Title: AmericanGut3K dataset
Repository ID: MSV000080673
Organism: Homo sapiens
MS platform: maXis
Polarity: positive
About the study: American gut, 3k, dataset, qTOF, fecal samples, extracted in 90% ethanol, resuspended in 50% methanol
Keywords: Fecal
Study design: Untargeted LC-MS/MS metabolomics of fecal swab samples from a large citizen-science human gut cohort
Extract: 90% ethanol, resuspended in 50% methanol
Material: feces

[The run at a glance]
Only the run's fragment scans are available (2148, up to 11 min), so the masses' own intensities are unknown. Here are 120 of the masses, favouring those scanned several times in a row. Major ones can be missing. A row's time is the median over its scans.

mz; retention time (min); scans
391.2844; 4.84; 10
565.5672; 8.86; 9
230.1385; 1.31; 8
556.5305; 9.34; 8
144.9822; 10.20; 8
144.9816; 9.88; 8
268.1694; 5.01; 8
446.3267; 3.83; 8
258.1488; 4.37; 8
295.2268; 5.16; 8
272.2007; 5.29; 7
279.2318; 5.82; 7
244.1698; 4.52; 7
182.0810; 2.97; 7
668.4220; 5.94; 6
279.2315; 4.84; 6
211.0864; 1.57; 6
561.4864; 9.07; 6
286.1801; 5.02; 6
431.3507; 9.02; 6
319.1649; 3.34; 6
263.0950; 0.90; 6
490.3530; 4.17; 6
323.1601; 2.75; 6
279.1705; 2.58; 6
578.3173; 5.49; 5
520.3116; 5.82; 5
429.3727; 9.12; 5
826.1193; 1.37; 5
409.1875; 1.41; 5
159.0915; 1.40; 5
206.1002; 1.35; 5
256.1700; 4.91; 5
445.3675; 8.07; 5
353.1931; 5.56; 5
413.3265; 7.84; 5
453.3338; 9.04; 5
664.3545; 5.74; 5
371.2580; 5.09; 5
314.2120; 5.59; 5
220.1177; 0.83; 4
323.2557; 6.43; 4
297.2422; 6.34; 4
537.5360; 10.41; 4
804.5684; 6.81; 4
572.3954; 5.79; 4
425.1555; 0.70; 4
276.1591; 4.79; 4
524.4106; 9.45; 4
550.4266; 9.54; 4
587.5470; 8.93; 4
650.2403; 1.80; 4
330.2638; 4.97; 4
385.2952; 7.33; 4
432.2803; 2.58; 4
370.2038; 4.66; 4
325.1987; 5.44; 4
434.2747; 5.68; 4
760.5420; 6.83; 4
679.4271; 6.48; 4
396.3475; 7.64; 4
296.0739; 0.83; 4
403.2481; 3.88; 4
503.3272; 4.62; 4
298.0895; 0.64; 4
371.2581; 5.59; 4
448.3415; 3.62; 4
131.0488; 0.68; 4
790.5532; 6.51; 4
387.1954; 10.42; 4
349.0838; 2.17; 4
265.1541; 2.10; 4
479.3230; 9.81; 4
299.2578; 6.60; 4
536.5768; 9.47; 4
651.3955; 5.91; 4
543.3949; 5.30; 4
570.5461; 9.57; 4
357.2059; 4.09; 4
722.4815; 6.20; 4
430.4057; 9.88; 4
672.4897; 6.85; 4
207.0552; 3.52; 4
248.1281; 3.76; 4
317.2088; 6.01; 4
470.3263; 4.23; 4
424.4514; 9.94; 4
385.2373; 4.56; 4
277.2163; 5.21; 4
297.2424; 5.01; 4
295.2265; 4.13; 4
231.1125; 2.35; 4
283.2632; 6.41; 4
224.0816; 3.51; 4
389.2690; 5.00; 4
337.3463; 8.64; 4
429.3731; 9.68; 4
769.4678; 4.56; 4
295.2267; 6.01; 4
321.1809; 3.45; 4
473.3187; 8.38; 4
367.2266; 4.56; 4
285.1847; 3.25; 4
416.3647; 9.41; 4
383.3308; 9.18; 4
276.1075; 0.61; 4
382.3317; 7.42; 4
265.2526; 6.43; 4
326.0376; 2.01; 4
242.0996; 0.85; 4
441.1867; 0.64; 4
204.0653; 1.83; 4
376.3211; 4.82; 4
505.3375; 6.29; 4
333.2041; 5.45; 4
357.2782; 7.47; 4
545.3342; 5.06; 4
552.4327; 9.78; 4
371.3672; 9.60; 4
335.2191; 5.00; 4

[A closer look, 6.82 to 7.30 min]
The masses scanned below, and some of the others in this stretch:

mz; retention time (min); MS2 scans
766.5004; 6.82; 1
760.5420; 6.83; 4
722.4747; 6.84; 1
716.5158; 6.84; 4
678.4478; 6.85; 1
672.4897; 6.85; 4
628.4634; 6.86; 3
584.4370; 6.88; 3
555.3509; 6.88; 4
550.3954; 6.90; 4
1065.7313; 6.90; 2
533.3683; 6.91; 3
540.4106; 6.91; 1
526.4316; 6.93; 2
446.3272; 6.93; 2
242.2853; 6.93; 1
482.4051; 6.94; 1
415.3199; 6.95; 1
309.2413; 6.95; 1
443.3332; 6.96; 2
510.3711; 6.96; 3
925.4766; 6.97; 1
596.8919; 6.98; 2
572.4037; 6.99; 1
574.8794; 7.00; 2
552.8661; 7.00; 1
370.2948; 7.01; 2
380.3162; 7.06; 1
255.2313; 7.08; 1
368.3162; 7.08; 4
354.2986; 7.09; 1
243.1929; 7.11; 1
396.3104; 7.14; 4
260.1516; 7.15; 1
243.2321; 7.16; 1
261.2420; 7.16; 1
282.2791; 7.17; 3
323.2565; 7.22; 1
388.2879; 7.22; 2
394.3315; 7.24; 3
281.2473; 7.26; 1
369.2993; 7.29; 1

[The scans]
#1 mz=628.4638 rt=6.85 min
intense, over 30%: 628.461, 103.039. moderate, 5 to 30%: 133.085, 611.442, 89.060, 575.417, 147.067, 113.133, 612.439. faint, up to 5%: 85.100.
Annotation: Assigned ions: 133.085 C6H13O3+, 113.133 C8H17+, 103.039 C4H7O3+, 89.060 C4H9O2+. Ion formula C31H66NO11+; adduct and structure open. Confidence 1.00. Likely class: Carboxylic acids and derivatives.

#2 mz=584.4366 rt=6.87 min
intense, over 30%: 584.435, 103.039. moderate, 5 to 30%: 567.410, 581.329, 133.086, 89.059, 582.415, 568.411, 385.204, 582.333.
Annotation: Fragments: 567.410 C29H59O10+, 133.086 C6H13O3+, 103.039 C4H7O3+. [M+NH4]+ of C29H58O10; a weak lead is CCCCCCCCCCCCCOCCOCCOCCOCCOCCOCCOCCOCC(=O)O or something close to it.

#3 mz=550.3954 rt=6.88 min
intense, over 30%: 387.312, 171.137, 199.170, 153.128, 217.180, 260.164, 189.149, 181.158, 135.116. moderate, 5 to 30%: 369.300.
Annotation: Peaks explained: 260.164 C16H22NO2+, 217.180 C12H25O3+, 199.170 C12H23O2+, 189.149 C10H21O3+, 171.137 C10H19O2+, 153.128 C10H17O+. Ion formula C28H56NO9+; adduct and structure open. Confidence 0.98. Likely class: Fatty Acyls.

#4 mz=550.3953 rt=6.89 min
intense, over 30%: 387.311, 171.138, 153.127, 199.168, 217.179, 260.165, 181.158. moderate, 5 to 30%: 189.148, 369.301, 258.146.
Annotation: Assigned ions: 387.311 C22H43O5+, 171.138 C10H19O2+. Ion formula C28H56NO9+; adduct and structure open. Confidence 0.98. Likely class: Fatty Acyls.

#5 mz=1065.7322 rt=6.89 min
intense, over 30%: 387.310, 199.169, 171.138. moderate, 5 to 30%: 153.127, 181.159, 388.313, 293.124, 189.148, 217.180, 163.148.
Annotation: C56H105O18+; most likely C28H52O9 as [2M+H]+. No structure assigned. This ion alone may not settle the call. Confidence 0.74.

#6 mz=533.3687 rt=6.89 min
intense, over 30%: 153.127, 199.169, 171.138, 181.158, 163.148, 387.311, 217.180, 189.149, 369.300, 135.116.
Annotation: Comes out with scan 5, and the two masses fit one molecule, C28H52O9, as [2M+H]+ there and [M+H]+ here. Fragments: 199.169 C12H23O2+, 153.127 C10H17O+. [M+H]+ of C28H52O9; a weak lead is CCCCCCCCCC(CC(=O)OC(CCCCCCC)CC(=O)O)OC1OC(C)C(O)C(O)C1O or something close to it. Confidence 0.52. Likely class: Fatty Acyls.
Candidates for C28H52O9 [M+H]+, with the chance of each: CCCCCCCCCC(CC(=O)OC(CCCCCCC)CC(=O)O)OC1OC(C)C(O)C(O)C1O, p=0.26; CCCCCCCCCC(CC(=O)O)OC(=O)CC(CCCCCCC)OC1OC(C)C(O)C(O)C1O, p=0.18; none of these, p=0.56

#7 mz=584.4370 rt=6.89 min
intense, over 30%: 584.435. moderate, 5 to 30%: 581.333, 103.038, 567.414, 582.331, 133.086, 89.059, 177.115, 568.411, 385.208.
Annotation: Assigned ions: 133.086 C6H13O3+, 103.038 C4H7O3+, 89.059 C4H9O2+. Ion formula probably C29H62NO10+.

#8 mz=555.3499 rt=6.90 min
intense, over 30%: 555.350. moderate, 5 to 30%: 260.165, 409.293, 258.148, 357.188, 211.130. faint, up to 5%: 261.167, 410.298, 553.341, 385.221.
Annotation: Appears at about the same time as scan 6, and the two masses fit one molecule, C28H52O9, as [M+H]+ there and [M+Na]+ here. That would make the ion C28H52NaO9+.

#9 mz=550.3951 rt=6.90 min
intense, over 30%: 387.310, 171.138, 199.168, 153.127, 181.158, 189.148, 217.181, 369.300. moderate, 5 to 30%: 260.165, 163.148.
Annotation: Elutes with scan 6, and the two masses fit one molecule, C28H52O9, as [M+H]+ there and [M+NH4]+ here. The ion is then C28H56NO9+.

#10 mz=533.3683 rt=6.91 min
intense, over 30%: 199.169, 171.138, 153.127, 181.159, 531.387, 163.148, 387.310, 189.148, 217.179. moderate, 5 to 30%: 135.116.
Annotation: Appears at about the same time as scan 5, and the two masses fit one molecule, C28H52O9, as [2M+H]+ there and [M+H]+ here. Fragments: 199.169 C12H23O2+, 171.138 C10H19O2+. [M+H]+ of C28H52O9; a weak lead is CCCCCCCCCC(CC(=O)OC(CCCCCCC)CC(=O)O)OC1OC(C)C(O)C(O)C1O or something close to it. Confidence 0.52. Likely class: Fatty Acyls.
Candidates for C28H52O9 [M+H]+, with the chance of each: CCCCCCCCCC(CC(=O)OC(CCCCCCC)CC(=O)O)OC1OC(C)C(O)C(O)C1O, p=0.26; CCCCCCCCCC(CC(=O)O)OC(=O)CC(CCCCCCC)OC1OC(C)C(O)C(O)C1O, p=0.18; none of these, p=0.56

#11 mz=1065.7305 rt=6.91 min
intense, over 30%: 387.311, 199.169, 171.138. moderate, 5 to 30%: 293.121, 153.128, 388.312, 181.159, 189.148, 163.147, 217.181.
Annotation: Comes out with scan 6, and together they fit one molecule, C28H52O9, as [M+H]+ there and [2M+H]+ here. [2M+H]+ of C28H52O9; a weak lead is CCCCCCCCCC(CC(=O)OC(CCCCCCC)CC(=O)O)OC1OC(C)C(O)C(O)C1O or something close to it. Confidence 0.52. Likely class: Fatty Acyls. This ion alone may not settle the call.

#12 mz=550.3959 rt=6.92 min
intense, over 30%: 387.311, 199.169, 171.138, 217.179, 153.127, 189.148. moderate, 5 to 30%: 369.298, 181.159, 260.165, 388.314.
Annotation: Appears at about the same time as scan 6, and together they fit one molecule, C28H52O9, as [M+H]+ there and [M+NH4]+ here. Going by this scan only: Fragments: 387.311 C22H43O5+, 217.179 C12H25O3+, 199.169 C12H23O2+, 189.148 C10H21O3+, 171.138 C10H19O2+, 153.127 C10H17O+. [M+NH4]+ of C28H52O9; a weak lead is CCCCCCCCCCCC(CC(=O)OC(CCCCC)CC(=O)O)OC1OC(C)C(O)C(O)C1O or something close to it. Confidence 0.52. Likely class: Fatty Acyls.

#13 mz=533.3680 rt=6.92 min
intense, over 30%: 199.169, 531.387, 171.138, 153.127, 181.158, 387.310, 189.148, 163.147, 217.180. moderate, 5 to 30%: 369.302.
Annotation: Elutes with scan 5, and the two masses fit one molecule, C28H52O9, as [2M+H]+ there and [M+H]+ here. Fragment formulas: 199.169 C12H23O2+, 171.138 C10H19O2+, 153.127 C10H17O+. [M+H]+ of C28H52O9; a weak lead is CCCCCCCCCC(CC(=O)OC(CCCCCCC)CC(=O)O)OC1OC(C)C(O)C(O)C1O or something close to it. Confidence 0.52. Likely class: Fatty Acyls.
Candidates for C28H52O9 [M+H]+, with the chance of each: CCCCCCCCCC(CC(=O)OC(CCCCCCC)CC(=O)O)OC1OC(C)C(O)C(O)C1O, p=0.26; CCCCCCCCCC(CC(=O)O)OC(=O)CC(CCCCCCC)OC1OC(C)C(O)C(O)C1O, p=0.18; none of these, p=0.56

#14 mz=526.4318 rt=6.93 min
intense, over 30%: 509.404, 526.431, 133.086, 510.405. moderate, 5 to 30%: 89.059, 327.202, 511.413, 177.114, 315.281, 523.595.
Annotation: C27H60NO8+; most likely C27H56O8 as [M+NH4]+. No structure assigned. A better scan would help confirm this. Confidence 0.82.
Candidates for C27H56O8 [M+NH4]+, with the chance of each: CCCCCCCCCCCCCOCCOCCOCCOCCOCCOCCOCCO, p=0.18; CC(C)CCCCCCCCCCOCCOCCOCCOCCOCCOCCOCCO, p=0.13; none of these, p=0.69

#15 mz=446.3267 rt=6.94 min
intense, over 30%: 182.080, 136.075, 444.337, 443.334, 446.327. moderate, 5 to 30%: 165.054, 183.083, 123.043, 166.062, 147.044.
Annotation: Assigned ions: 182.080 C9H12NO3+, 165.054 C9H9O3+, 147.044 C9H7O2+, 136.075 C8H10NO+. Ion formula C27H44NO4+; adduct and structure open. Confidence 0.97.

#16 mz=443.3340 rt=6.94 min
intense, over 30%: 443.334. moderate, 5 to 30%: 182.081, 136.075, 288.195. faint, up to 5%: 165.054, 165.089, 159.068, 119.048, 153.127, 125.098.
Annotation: Ion formula probably C23H48NaO6+. This ion alone may not settle the call.

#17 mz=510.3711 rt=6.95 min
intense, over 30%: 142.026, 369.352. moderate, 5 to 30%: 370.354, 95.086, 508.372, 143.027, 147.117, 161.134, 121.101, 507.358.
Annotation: [M+H]+ of C29H52NO4P; a weak lead is CC(C)CCCC(C)C1CCC2C3CC=C4CC(OP(=O)(O)OCCN)CCC4(C)C3CCC12C or something close to it. Confidence 0.55. Likely class: Steroids and steroid derivatives. A better scan would help confirm this.
Candidates for C29H52NO4P [M+H]+, with the chance of each: CC(C)CCCC(C)C1CCC2C3CC=C4CC(OP(=O)(O)OCCN)CCC4(C)C3CCC12C, p=0.13; none of these, p=0.87

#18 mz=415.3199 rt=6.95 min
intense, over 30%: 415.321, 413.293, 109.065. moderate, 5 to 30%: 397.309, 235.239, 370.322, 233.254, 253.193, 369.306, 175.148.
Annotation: Fragment formulas: 397.309 C27H41O2+, 175.148 C13H19+, 109.065 C7H9O+. Ion formula C27H43O3+; adduct and structure open.

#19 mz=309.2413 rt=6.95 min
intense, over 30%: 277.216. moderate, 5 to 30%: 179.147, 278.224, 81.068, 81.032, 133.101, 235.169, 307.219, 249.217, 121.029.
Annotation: Fragments: 277.216 C18H29O2+, 235.169 C15H23O2+, 133.101 C10H13+, 121.029 C7H5O2+. Ion formula probably C19H33O3+. Confidence 0.53.

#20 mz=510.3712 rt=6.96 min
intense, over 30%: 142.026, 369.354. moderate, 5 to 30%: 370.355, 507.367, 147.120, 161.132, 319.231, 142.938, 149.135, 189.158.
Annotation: [M+H]+ of C29H52NO4P; a weak lead is CC(C)CCCC(C)C1CCC2C3CC=C4CC(OP(=O)(O)OCCN)CCC4(C)C3CCC12C or something close to it. A better scan would help confirm this. Confidence 0.59.
Candidates, with the chance of each: CC(C)CCCC(C)C1CCC2C3CC=C4CC(OP(=O)(O)OCCN)CCC4(C)C3CCC12C as [M+H]+, p=0.36; CC(C)CCCC(C)C1CCC2C3CC=C4CC(OP5(=O)OCCO5)CCC4(C)C3CCC12C as [M+NH4]+, p=0.03; none of these, p=0.61

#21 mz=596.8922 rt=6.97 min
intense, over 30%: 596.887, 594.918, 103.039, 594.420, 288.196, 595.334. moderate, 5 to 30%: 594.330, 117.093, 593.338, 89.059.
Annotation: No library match. Formula: undetermined. By mass alone: 103.039 C4H7O3+, 89.059 C4H9O2+. Possible markers: 89.059 (polyethylene glycol unit).

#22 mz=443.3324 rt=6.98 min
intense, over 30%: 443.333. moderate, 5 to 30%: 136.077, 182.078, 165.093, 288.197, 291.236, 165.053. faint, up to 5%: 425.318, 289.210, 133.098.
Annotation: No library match. Formula: undetermined.

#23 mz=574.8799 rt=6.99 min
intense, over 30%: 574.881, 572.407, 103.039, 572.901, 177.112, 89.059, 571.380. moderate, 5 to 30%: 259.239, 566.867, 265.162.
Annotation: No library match. Formula: undetermined. By mass alone: 103.039 C4H7O3+.

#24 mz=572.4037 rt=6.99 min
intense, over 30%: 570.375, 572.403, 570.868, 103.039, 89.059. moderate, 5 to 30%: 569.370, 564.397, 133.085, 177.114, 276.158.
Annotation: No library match. Formula: undetermined. By mass alone: 89.059 C4H9O2+. Possible markers: 89.059 (polyethylene glycol unit).

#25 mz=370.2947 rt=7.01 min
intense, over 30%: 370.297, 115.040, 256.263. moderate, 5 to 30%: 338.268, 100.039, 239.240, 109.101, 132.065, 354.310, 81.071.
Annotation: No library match. Formula: undetermined. Mass differences fit CH4O to 338.268. By mass alone: 132.065 C5H10NO3+, 109.101 C8H13+, 100.039 C4H6NO2+.

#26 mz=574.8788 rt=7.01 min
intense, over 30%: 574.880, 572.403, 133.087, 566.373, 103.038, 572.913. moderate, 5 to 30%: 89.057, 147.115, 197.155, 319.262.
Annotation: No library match. Formula: undetermined.

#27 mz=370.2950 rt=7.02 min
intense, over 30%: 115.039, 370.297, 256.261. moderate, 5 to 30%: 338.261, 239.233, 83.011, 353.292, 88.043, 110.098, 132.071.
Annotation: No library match. Formula: undetermined. By mass alone: 115.039 C5H7O3+.

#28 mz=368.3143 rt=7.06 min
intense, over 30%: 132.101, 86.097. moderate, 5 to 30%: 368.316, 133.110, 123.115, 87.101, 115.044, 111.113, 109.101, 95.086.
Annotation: Fragment formulas: 109.101 C8H13+, 95.086 C7H11+, 86.097 C5H12N+. C22H42NO3+; most likely C22H41NO3 as [M+H]+. No structure assigned.

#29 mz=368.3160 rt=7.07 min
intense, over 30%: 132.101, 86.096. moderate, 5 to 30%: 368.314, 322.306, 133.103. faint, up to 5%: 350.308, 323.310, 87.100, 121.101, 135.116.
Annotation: Assigned ions: 132.101 C6H14NO2+, 86.096 C5H12N+. Lipid FA 16:1 amide of leucine (C22H41NO3, [M+H]+); chains and positions are not fixed. Confidence 0.91.

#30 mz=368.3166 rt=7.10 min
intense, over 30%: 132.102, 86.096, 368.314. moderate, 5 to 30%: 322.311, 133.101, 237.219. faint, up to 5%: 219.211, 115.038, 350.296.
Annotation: Assigned ions: 322.311 C21H40NO+, 219.211 C16H27+, 133.101 C10H13+, 132.102 C6H14NO2+, 115.038 C5H7O3+, 86.096 C5H12N+. Lipid FA 16:1 amide of leucine (C22H41NO3, [M+H]+); chains and positions are not fixed. Confidence 0.92.

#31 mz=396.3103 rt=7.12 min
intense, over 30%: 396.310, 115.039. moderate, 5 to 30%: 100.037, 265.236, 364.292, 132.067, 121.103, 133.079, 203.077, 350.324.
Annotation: Ion formula probably C23H42NO4+.

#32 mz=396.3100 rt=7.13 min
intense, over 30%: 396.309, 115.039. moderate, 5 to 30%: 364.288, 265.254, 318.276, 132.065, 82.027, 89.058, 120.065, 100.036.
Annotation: Peaks explained: 132.065 C5H10NO3+, 120.065 C4H10NO3+, 115.039 C5H7O3+. Ion formula probably C23H42NO4+.

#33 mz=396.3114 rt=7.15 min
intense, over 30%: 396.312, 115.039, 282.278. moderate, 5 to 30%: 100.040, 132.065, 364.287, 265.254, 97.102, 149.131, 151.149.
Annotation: Ion formula probably C23H42NO4+. Confidence 0.55.

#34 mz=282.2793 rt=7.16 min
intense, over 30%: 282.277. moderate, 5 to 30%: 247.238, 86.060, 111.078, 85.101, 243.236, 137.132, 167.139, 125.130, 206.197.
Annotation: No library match. Formula: undetermined. By mass alone: 137.132 C10H17+, 86.060 C4H8NO+, 85.101 C6H13+.

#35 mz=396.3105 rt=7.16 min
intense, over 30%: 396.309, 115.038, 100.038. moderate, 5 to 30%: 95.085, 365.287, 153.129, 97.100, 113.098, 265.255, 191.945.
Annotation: Assigned ions: 115.038 C5H7O3+, 100.038 C4H6NO2+, 95.085 C7H11+. Ion formula C23H42NO4+; adduct and structure open.

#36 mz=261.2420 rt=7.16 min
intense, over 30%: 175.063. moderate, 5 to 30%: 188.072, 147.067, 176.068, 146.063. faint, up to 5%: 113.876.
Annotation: Ion formula probably C15H33O3+. This ion alone may not settle the call.

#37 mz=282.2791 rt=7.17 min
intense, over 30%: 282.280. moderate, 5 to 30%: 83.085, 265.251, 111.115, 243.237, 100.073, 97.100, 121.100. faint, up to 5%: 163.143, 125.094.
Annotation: Peaks explained: 265.251 C18H33O+, 83.085 C6H11+. Tentatively the lipid FA 18:1 amide (C18H35NO, [M+H]+).

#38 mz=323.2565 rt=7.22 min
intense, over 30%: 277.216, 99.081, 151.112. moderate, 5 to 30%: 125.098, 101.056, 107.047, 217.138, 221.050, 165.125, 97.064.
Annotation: Ion formula probably C20H35O3+. Confidence 0.55.

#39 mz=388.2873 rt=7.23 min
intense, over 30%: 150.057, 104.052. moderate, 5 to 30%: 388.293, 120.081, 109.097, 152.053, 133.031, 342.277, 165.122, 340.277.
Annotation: Fragment formulas: 150.057 C5H12NO2S+, 120.081 C8H10N+, 104.052 C4H10NS+. Likely Met-C16:0, CCCCCCCCCCCCCCCC(=O)NC(CCSC)C(=O)O or a close isomer (C21H41NO3S, [M+H]+). Confidence 0.80. Likely class: Carboxylic acids and derivatives.

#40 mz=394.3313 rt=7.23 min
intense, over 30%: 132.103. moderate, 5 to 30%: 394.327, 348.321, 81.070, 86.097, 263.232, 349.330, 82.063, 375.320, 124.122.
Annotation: Assigned ions: 132.103 C6H14NO2+, 81.070 C6H9+. Tentatively the lipid FA 18:2 amide of leucine (C24H43NO3, [M+H]+). Confidence 0.58.

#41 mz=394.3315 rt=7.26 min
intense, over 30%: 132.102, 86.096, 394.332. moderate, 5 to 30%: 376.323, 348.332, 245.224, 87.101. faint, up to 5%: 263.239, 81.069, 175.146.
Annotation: C24H44NO3+; most likely C24H43NO3 as [M+H]+. No structure assigned. Confidence 0.85. Likely class: Carboxylic acids and derivatives. A better scan would help confirm this.

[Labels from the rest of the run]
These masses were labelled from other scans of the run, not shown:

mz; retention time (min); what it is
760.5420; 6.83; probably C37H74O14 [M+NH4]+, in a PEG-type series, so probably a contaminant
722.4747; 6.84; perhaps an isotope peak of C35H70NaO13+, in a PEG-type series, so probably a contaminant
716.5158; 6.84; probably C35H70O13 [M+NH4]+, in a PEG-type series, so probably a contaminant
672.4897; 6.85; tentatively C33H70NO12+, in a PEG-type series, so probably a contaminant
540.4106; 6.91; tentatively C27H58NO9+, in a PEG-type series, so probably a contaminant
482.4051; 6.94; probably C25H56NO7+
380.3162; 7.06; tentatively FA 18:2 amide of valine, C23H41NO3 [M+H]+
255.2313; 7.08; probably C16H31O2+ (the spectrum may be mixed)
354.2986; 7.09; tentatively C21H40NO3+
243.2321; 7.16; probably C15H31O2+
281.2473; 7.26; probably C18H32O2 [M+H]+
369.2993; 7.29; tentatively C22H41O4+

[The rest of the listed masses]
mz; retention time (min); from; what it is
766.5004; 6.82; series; likely a PEG-type polymer or detergent, one of a series with steps of C2H4O
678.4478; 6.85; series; likely a PEG-type polymer or detergent, one of a series with steps of C2H4O
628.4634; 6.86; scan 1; C31H66NO11+, in a PEG-type series, so probably a contaminant
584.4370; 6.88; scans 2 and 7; tentatively CCCCCCCCCCCCCOCCOCCOCCOCCOCCOCCOCCOCC(=O)O or an isomer, C29H58O10 [M+NH4]+, usually a lab contaminant
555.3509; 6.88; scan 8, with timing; probably [M+Na]+ of the molecule that gives 533.3683 (C28H52O9)
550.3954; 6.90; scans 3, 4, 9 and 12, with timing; tentatively CCCCCCCCCCCC(CC(=O)OC(CCCCC)CC(=O)O)OC1OC(C)C(O)C(O)C1O or an isomer, C28H52O9 [M+NH4]+, though it may just be [M+NH4]+ of the molecule that gives 533.3683 (C28H52O9)
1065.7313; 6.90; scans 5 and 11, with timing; probably [2M+H]+ of the molecule that gives 533.3683 (C28H52O9)
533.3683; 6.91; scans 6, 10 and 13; tentatively CCCCCCCCCC(CC(=O)OC(CCCCCCC)CC(=O)O)OC1OC(C)C(O)C(O)C1O or an isomer, C28H52O9 [M+H]+
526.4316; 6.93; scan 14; probably C27H56O8 [M+NH4]+
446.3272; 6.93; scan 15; C27H44NO4+
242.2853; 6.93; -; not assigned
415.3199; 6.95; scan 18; probably C27H43O3+
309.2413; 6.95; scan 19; tentatively C19H33O3+
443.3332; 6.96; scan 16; tentatively C23H48NaO6+
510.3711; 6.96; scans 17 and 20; tentatively CC(C)CCCC(C)C1CCC2C3CC=C4CC(OP(=O)(O)OCCN)CCC4(C)C3CCC12C or an isomer, C29H52NO4P [M+H]+
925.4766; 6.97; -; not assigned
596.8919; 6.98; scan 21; not assigned
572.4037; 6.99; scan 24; not assigned
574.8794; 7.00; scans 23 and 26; not assigned
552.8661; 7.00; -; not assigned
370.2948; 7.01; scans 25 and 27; not assigned
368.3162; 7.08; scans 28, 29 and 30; FA 16:1 amide of leucine, C22H41NO3 [M+H]+
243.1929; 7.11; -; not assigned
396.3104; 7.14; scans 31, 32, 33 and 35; tentatively C23H42NO4+
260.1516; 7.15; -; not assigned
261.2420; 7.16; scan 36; tentatively C15H33O3+
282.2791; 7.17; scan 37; tentatively FA 18:1 amide, C18H35NO [M+H]+, usually a lab contaminant
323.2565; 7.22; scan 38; tentatively C20H35O3+
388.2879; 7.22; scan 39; likely Met-C16:0 or an isomer, C21H41NO3S [M+H]+
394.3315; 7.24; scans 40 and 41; tentatively FA 18:2 amide of leucine, C24H43NO3 [M+H]+

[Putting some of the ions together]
- At 6.91 min, 3 masses probably come from one molecule, tentatively CCCCCCCCCC(CC(=O)OC(CCCCCCC)CC(=O)O)OC1OC(C)C(O)C(O)C1O or an isomer (C28H52O9): 533.3683 [M+H]+, 555.3509 [M+Na]+ and 1065.7313 [2M+H]+.